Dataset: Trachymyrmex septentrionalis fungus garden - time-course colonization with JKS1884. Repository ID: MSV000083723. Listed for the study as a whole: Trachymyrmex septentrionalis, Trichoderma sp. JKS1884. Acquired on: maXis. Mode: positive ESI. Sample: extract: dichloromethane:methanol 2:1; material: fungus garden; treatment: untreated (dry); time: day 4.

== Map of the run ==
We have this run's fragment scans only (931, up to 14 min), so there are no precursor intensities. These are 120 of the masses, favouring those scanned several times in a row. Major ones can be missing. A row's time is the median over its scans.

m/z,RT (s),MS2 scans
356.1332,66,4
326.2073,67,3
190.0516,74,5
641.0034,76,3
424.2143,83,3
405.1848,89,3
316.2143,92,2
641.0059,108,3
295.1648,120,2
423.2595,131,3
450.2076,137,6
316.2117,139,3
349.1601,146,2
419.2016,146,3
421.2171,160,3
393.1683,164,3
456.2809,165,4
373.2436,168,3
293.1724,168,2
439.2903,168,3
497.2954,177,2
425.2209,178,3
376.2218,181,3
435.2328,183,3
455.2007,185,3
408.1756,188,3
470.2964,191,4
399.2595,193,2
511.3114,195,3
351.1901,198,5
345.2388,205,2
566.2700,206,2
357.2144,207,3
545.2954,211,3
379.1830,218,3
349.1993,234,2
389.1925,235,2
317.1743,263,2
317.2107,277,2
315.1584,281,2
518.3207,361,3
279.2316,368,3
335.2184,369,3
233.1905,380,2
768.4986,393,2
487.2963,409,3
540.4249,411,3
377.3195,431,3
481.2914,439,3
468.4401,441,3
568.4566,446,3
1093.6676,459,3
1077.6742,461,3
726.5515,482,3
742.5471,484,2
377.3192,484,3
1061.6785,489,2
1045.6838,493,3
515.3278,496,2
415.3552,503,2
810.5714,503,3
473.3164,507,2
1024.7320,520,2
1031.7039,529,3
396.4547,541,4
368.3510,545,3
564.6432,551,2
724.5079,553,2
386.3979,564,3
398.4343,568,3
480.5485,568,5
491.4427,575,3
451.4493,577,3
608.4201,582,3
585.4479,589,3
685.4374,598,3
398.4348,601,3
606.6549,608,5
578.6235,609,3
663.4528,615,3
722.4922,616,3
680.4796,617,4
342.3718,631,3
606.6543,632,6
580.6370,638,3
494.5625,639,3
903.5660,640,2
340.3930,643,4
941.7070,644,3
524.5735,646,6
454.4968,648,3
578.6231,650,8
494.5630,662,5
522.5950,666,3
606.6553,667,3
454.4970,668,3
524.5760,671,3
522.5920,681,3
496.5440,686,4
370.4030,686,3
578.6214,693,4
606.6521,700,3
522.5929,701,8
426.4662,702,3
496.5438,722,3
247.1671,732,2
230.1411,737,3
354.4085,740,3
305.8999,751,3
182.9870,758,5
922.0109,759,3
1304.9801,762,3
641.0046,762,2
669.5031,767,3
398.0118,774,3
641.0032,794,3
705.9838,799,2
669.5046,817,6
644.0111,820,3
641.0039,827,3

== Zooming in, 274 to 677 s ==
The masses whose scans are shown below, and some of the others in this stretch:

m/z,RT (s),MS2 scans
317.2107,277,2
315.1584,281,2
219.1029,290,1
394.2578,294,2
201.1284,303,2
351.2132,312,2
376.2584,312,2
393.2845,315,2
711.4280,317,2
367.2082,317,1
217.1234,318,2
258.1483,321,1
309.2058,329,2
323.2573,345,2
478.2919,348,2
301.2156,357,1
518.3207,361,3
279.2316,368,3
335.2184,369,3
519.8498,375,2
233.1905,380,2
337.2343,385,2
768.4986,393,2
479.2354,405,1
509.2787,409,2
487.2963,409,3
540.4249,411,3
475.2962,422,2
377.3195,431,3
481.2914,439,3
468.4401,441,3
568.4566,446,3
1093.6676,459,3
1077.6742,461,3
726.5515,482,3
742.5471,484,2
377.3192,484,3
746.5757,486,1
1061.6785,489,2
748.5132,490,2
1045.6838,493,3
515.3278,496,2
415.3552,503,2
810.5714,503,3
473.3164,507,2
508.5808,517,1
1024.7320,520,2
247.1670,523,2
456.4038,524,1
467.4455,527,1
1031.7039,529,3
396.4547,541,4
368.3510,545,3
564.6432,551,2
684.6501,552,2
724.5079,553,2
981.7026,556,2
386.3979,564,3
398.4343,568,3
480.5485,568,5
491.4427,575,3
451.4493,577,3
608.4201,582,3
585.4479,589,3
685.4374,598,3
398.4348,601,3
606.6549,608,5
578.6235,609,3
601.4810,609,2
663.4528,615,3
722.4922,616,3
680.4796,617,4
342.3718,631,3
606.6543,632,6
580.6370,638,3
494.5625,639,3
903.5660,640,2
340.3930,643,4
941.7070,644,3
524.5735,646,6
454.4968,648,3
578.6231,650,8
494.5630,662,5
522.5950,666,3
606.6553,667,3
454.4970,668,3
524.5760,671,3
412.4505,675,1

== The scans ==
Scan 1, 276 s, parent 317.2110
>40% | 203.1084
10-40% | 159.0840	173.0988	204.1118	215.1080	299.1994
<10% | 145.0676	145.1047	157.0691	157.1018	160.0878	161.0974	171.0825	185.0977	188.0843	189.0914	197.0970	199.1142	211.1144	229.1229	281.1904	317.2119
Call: Ion C20H29O3+, likely [M+H]+ of C20H28O3; structure open. This scan alone may not settle the call. Estimated probability 0.75.
Peaks:
- 317.2119 C20H29O3+ (precursor)
- 281.1904 C20H25O+ loss of 2 H2O
- 229.1229 C15H17O2+ loss of C5H12O
- 215.1080 C14H15O2+
- 203.1084 C13H15O2+
- 189.0914 C12H13O2+
- 185.0977 C13H13O+
- 161.0974 C11H13O+
- 157.1018 C12H13+
Possible structures for C20H28O3 [M+H]+ (probability):
- Lagaspholones A, C=C1CCC2C(C3C1C1=C(CC(C)C1=O)C(O)C3(C)O)C2(C)C 0.11
- not listed 0.89

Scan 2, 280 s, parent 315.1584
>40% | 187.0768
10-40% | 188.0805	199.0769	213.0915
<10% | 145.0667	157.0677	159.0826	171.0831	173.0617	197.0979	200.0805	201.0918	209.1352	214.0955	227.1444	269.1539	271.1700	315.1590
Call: Tentatively CC(=O)c1ccc2c(c1)C(=O)CC1C(C)(C(=O)O)CCCC21C (C19H22O4, [M+H]+). Estimated probability 0.60. Class: Prenol lipids.
Peaks:
- 315.1590 C19H23O4+ (precursor)
- 269.1539 C18H21O2+ loss of CH2O2
- 227.1444 C16H19O+ loss of C3H4O3
- 213.0915 C14H13O2+
- 199.0769 C13H11O2+
- 187.0768 C12H11O2+
Possible structures for C19H22O4 [M+H]+ (probability):
- CC(=O)c1ccc2c(c1)C(=O)CC1C(C)(C(=O)O)CCCC21C 0.60
- not listed 0.40

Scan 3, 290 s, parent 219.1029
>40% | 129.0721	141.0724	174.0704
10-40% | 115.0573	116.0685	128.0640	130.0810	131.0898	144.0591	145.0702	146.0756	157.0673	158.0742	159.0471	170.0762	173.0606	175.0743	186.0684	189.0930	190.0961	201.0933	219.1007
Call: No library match. Formula: undetermined. Precursor loses H2O to 201.0933, CH2O to 189.0930.

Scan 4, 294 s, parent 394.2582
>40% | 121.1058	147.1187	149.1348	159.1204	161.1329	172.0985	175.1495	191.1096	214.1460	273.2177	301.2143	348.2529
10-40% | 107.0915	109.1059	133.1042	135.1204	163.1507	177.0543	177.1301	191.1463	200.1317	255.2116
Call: Ion formula C22H36NO5+; adduct and structure open. This scan alone may not settle the call.

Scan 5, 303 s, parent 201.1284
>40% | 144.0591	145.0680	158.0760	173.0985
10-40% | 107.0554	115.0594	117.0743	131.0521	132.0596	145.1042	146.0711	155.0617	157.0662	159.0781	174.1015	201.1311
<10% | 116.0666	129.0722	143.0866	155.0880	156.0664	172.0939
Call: Tentative composition C14H17O+. This scan alone may not settle the call. Some main peaks are unassigned, so the spectrum may be mixed.

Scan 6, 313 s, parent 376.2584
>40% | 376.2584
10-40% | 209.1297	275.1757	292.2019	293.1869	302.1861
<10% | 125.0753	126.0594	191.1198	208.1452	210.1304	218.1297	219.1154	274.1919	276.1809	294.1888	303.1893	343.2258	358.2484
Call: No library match. Tentative formulas, best first: C21H34N3O3+ 0.89. If right, neutral C21H33N3O3, [M+H]+. Under C21H34N3O3+: fragments: 358.2484 C21H32N3O2+, 302.1861 C17H24N3O2+, 293.1869 C16H25N2O3+, 292.2019 C16H26N3O2+, 275.1757 C16H23N2O2+, 219.1154 C12H15N2O2+, 218.1297 C12H16N3O+, 209.1297 C11H17N2O2+, 208.1452 C11H18N3O+.

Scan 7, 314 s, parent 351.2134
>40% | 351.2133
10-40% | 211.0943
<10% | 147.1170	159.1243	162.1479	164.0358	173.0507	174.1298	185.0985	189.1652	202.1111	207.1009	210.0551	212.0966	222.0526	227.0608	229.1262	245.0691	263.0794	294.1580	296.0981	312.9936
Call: Ion formula C18H32NaO5+; adduct and structure open. This scan alone may not settle the call.

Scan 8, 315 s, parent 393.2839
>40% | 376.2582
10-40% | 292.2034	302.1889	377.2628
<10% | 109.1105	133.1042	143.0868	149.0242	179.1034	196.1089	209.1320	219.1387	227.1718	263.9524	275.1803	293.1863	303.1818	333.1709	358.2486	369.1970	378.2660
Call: Ion formula C21H37N4O3+; adduct and structure open.

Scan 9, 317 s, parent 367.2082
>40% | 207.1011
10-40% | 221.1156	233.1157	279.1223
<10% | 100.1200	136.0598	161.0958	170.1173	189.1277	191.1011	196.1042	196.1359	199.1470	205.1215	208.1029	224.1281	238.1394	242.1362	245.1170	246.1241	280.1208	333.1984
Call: A weak lead: FA 18:2;O4, C18H32O6, [M+Na]+. Estimated probability 0.52.
Peaks:
- 279.1223 C13H20NaO5+ loss of C5H12O
- 233.1157 C12H18NaO3+
- 221.1156 C11H18NaO3+
- 207.1011 C10H16NaO3+
- 205.1215 C11H18NaO2+

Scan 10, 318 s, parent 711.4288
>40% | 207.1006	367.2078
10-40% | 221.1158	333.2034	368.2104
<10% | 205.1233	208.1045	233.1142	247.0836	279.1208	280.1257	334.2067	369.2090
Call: Comes out with scan 9, and the two masses fit one molecule, C18H32O6, as [M+Na]+ there and [2M+Na]+ here. So this ion is probably C36H64NaO12+.
Peaks:
- 367.2078 C27H27O+
- 333.2034 C18H30NaO4+
- 279.1208 C13H20NaO5+
- 221.1158 C11H18NaO3+
- 207.1006 C10H16NaO3+
- 205.1233 C13H17O2+

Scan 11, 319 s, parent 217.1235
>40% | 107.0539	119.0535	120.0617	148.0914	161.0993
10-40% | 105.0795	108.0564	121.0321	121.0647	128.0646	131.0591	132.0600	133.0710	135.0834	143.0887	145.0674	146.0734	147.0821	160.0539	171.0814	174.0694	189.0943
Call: Tentative composition C14H17O2+. This scan alone may not settle the call. Some main peaks are unassigned, so the spectrum may be mixed.

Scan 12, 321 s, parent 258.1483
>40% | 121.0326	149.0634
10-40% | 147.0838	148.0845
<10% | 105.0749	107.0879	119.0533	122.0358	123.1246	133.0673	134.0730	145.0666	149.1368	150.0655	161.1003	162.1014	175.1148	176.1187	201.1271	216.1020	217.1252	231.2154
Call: Tentative composition C16H20NO2+. This ion alone may not settle the call. Some main peaks are unassigned, so the spectrum may be mixed.

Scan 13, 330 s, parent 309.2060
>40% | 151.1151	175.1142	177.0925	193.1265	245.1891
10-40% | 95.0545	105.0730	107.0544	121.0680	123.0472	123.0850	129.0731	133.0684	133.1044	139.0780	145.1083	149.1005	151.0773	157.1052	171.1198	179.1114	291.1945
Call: Ion formula C18H29O4+; adduct and structure open. This scan alone may not settle the call. Some main peaks are unassigned, so the spectrum may be mixed.

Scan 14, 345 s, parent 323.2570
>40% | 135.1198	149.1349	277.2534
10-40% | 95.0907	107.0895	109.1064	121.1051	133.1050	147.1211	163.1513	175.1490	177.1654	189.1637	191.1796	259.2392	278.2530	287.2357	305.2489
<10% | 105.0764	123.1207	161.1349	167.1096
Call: Ion formula C20H35O3+; adduct and structure open. This scan alone may not settle the call. Some main peaks are unassigned, so the spectrum may be mixed.

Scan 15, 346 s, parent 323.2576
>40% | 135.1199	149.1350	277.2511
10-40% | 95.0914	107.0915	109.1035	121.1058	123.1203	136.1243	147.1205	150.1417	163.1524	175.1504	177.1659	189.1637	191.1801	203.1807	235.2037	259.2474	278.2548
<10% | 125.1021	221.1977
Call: Ion formula C20H35O3+; adduct and structure open. This scan alone may not settle the call. Some main peaks are unassigned, so the spectrum may be mixed.

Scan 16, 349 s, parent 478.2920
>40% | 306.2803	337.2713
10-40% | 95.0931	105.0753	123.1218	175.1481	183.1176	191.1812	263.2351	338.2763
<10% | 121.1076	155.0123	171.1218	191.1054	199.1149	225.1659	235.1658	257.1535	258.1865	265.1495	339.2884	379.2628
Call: Ion formula C23H45NO7P+; adduct and structure open.

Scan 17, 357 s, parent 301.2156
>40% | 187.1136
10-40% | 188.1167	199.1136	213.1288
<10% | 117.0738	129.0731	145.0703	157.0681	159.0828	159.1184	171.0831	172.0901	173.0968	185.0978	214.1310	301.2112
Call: Ion C20H29O2+, likely [M+H]+ of C20H28O2; structure open. Estimated probability 0.86. Class: Prenol lipids.
Peaks:
- 213.1288 C15H17O+ loss of C5H12O
- 199.1136 C14H15O+
- 187.1136 C13H15O+
- 173.0968 C12H13O+
- 159.1184 C12H15+
Possible structures for C20H28O2 [M+H]+ (probability):
- 7-oxodehydroabietinol, CC(C)c1ccc2c(c1)C(=O)CC1C(C)(CO)CCCC21C 0.24
- not listed 0.76

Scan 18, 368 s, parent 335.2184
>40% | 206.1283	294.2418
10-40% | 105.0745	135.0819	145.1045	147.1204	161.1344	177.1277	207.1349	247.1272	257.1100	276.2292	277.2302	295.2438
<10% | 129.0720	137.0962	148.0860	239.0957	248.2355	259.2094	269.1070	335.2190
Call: Tentative composition C18H32NaO4+. This scan alone may not settle the call. Some main peaks are unassigned, so the spectrum may be mixed.

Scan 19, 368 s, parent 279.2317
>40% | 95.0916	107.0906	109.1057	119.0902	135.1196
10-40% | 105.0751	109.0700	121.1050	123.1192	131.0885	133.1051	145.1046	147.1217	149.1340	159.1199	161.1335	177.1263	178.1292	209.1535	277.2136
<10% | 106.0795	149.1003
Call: Ion formula C18H31O2+; adduct and structure open. This scan alone may not settle the call. Some main peaks are unassigned, so the spectrum may be mixed.

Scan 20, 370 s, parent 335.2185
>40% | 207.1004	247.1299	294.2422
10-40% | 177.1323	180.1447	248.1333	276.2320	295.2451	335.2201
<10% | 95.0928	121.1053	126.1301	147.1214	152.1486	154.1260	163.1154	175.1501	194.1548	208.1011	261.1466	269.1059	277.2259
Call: Tentative composition C18H32NaO4+. This scan alone may not settle the call.

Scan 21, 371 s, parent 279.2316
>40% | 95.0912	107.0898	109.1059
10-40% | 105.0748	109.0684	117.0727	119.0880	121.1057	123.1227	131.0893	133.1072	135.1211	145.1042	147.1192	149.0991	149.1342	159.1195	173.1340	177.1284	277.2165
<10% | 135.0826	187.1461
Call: Ion formula C18H31O2+; adduct and structure open. This scan alone may not settle the call. Some main peaks are unassigned, so the spectrum may be mixed.

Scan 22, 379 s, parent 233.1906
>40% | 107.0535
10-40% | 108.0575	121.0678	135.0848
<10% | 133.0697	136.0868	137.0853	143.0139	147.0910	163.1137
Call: Tentative composition C16H25O+. This scan alone may not settle the call. Some main peaks are unassigned, so the spectrum may be mixed.

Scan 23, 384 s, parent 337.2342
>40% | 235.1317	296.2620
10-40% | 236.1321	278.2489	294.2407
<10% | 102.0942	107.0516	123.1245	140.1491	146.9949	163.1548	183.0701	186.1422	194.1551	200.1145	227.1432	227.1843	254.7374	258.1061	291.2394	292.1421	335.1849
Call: Tentative composition C18H34NaO4+. Estimated probability 0.69.
Peaks:
- 235.1317 C12H20NaO3+
Possible structures for C18H34O4 [M+Na]+ (probability):
- Dibutyl sebacate, CCCCOC(=O)CCCCCCCCC(=O)OCCCC 0.11
- not listed 0.89

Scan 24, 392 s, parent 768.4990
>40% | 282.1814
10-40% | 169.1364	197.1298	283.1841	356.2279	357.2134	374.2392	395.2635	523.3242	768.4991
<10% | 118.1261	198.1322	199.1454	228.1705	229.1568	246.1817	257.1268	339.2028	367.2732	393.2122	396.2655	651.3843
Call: Tentative composition C36H66N9O9+. Estimated probability 0.55.
Peaks:
- 768.4991 C36H66N9O9+ (precursor)
- 651.3843 C30H51N8O8+
- 246.1817 C11H24N3O3+
- 229.1568 C11H21N2O3+
- 199.1454 C10H19N2O2+
- 197.1298 C10H17N2O2+

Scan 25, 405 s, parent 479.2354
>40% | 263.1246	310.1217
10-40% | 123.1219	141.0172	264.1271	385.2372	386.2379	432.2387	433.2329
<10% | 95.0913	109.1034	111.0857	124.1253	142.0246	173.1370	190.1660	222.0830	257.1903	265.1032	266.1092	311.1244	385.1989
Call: Ion C22H36N2NaO8+, likely [M+Na]+ of C22H36N2O8; structure open. Estimated probability 0.87.
Peaks:
- 433.2329 C21H34N2NaO6+ loss of CH2O2
- 385.2372 C19H33N2O6+ loss of C3H3NaO2
- 310.1217 C19H18O4+•
- 263.1246 C10H19N2O6+
- 141.0172 C4H6NaO4+

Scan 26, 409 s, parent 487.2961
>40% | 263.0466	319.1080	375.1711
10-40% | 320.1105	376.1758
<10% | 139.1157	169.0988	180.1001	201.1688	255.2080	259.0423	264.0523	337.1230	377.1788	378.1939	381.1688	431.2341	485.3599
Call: Tentative composition C29H44O4P+. This scan alone may not settle the call.

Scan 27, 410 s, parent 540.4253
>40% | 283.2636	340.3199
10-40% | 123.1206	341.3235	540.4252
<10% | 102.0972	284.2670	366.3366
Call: Tentative composition C31H58NO6+. This scan alone may not settle the call.

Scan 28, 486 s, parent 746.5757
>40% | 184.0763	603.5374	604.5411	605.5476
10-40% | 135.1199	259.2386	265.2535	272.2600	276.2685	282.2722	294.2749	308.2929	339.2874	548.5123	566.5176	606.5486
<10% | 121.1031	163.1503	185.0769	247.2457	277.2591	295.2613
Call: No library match. Formula: undetermined. Precursor loses C6H12O6 to 566.5176.

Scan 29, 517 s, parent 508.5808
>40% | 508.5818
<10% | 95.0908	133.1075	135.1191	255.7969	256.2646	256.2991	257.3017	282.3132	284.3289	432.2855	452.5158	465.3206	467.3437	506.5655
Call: Tentative composition C35H74N+.

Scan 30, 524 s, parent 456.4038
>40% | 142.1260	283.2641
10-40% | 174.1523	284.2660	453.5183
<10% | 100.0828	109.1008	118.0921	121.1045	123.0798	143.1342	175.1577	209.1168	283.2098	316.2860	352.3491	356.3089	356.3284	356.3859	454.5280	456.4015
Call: Tentative composition C27H54NO4+. This scan alone may not settle the call. Some main peaks are unassigned, so the spectrum may be mixed.

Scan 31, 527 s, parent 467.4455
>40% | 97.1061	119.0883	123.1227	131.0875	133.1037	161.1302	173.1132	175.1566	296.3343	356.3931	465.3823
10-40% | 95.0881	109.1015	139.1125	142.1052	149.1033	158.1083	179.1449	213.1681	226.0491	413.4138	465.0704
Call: Tentative composition C30H59O3+. This scan alone may not settle the call.

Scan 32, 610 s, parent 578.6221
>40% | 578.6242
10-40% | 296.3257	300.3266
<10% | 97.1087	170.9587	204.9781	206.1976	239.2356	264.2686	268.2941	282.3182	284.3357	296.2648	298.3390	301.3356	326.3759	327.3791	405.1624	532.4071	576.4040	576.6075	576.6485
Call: Tentative composition C39H80NO+.

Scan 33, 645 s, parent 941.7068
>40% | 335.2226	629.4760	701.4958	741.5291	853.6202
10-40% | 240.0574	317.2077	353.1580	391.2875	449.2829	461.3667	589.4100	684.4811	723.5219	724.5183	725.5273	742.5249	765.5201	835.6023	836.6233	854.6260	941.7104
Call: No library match. Formula: undetermined.

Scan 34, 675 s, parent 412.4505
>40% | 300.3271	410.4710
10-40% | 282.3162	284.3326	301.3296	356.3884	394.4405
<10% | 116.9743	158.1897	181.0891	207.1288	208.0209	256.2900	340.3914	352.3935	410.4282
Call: Ion formula C27H58NO+; adduct and structure open.

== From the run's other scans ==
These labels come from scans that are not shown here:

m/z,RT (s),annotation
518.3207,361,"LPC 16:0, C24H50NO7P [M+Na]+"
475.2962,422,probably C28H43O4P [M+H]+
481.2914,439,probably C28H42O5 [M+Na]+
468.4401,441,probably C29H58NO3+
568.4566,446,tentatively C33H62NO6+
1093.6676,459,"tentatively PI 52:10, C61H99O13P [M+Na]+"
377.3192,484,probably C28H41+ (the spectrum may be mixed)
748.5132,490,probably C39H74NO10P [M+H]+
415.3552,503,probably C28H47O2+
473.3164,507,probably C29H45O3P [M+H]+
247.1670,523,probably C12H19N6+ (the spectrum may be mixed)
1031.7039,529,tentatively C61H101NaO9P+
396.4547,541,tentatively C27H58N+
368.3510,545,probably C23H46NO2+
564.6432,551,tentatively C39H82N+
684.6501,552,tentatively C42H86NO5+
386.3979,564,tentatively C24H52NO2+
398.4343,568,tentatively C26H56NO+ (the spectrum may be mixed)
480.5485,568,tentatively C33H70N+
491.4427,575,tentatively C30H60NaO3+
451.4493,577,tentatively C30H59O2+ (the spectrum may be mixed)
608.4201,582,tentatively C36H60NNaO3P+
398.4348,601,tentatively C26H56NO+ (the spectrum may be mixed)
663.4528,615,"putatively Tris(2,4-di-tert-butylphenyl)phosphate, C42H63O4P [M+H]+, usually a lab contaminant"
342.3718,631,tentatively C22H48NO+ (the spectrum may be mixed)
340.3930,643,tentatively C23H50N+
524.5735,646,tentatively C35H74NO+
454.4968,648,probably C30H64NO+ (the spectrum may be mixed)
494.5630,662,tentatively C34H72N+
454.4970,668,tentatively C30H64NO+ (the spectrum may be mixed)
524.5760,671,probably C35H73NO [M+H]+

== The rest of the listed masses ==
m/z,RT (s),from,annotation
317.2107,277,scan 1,probably C20H28O3 [M+H]+
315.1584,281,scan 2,"tentatively CC(=O)c1ccc2c(c1)C(=O)CC1C(C)(C(=O)O)CCCC21C, C19H22O4 [M+H]+"
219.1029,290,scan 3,unassigned
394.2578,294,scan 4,probably C22H36NO5+
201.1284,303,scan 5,tentatively C14H17O+ (the spectrum may be mixed)
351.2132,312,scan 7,probably C18H32NaO5+
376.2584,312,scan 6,unassigned
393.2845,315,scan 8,probably C21H37N4O3+
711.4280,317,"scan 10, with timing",probably [2M+Na]+ of the molecule that gives 367.2082 (tentatively FA 18:2;O4)
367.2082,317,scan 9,"tentatively FA 18:2;O4, C18H32O6 [M+Na]+"
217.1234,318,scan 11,tentatively C14H17O2+ (the spectrum may be mixed)
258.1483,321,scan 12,tentatively C16H20NO2+ (the spectrum may be mixed)
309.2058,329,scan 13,probably C18H29O4+ (the spectrum may be mixed)
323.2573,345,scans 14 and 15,probably C20H35O3+ (the spectrum may be mixed)
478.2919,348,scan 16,probably C23H45NO7P+
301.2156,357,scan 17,probably C20H28O2 [M+H]+
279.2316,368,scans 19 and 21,probably C18H31O2+ (the spectrum may be mixed)
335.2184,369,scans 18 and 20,tentatively C18H32NaO4+ (the spectrum may be mixed)
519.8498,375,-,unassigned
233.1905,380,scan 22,tentatively C16H25O+ (the spectrum may be mixed)
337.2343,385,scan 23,tentatively C18H34NaO4+
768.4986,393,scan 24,tentatively C36H66N9O9+
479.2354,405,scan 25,probably C22H36N2O8 [M+Na]+
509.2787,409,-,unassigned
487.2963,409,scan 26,tentatively C29H44O4P+
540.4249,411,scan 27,tentatively C31H58NO6+
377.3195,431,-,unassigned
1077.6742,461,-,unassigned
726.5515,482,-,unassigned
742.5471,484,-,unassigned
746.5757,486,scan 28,unassigned
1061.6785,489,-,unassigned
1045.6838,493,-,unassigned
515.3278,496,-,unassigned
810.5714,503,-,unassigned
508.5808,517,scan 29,tentatively C35H74N+
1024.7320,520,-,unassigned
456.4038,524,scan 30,tentatively C27H54NO4+ (the spectrum may be mixed)
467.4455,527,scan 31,tentatively C30H59O3+
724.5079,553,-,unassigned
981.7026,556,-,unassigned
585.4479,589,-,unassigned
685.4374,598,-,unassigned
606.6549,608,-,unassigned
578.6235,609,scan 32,tentatively C39H80NO+
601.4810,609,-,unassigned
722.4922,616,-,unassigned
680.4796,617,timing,"probably [M+NH4]+ of the molecule that gives 663.4528 (putatively Tris(2,4-di-tert-butylphenyl)phosphate), usually a lab contaminant"
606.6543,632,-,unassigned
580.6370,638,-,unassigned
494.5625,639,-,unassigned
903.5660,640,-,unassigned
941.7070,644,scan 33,unassigned
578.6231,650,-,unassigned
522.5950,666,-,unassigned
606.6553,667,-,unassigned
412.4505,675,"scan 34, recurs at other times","probably C27H58NO+ (perhaps background, or a peak's tail)"

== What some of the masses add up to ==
- At 317 s, 2 masses probably come from one molecule, tentatively FA 18:2;O4 (C18H32O6): 367.2082 [M+Na]+ and 711.4280 [2M+Na]+.
- At 615 s, 2 masses probably come from one molecule, putatively Tris(2,4-di-tert-butylphenyl)phosphate (C42H63O4P), usually a lab contaminant: 663.4528 [M+H]+ and 680.4796 [M+NH4]+.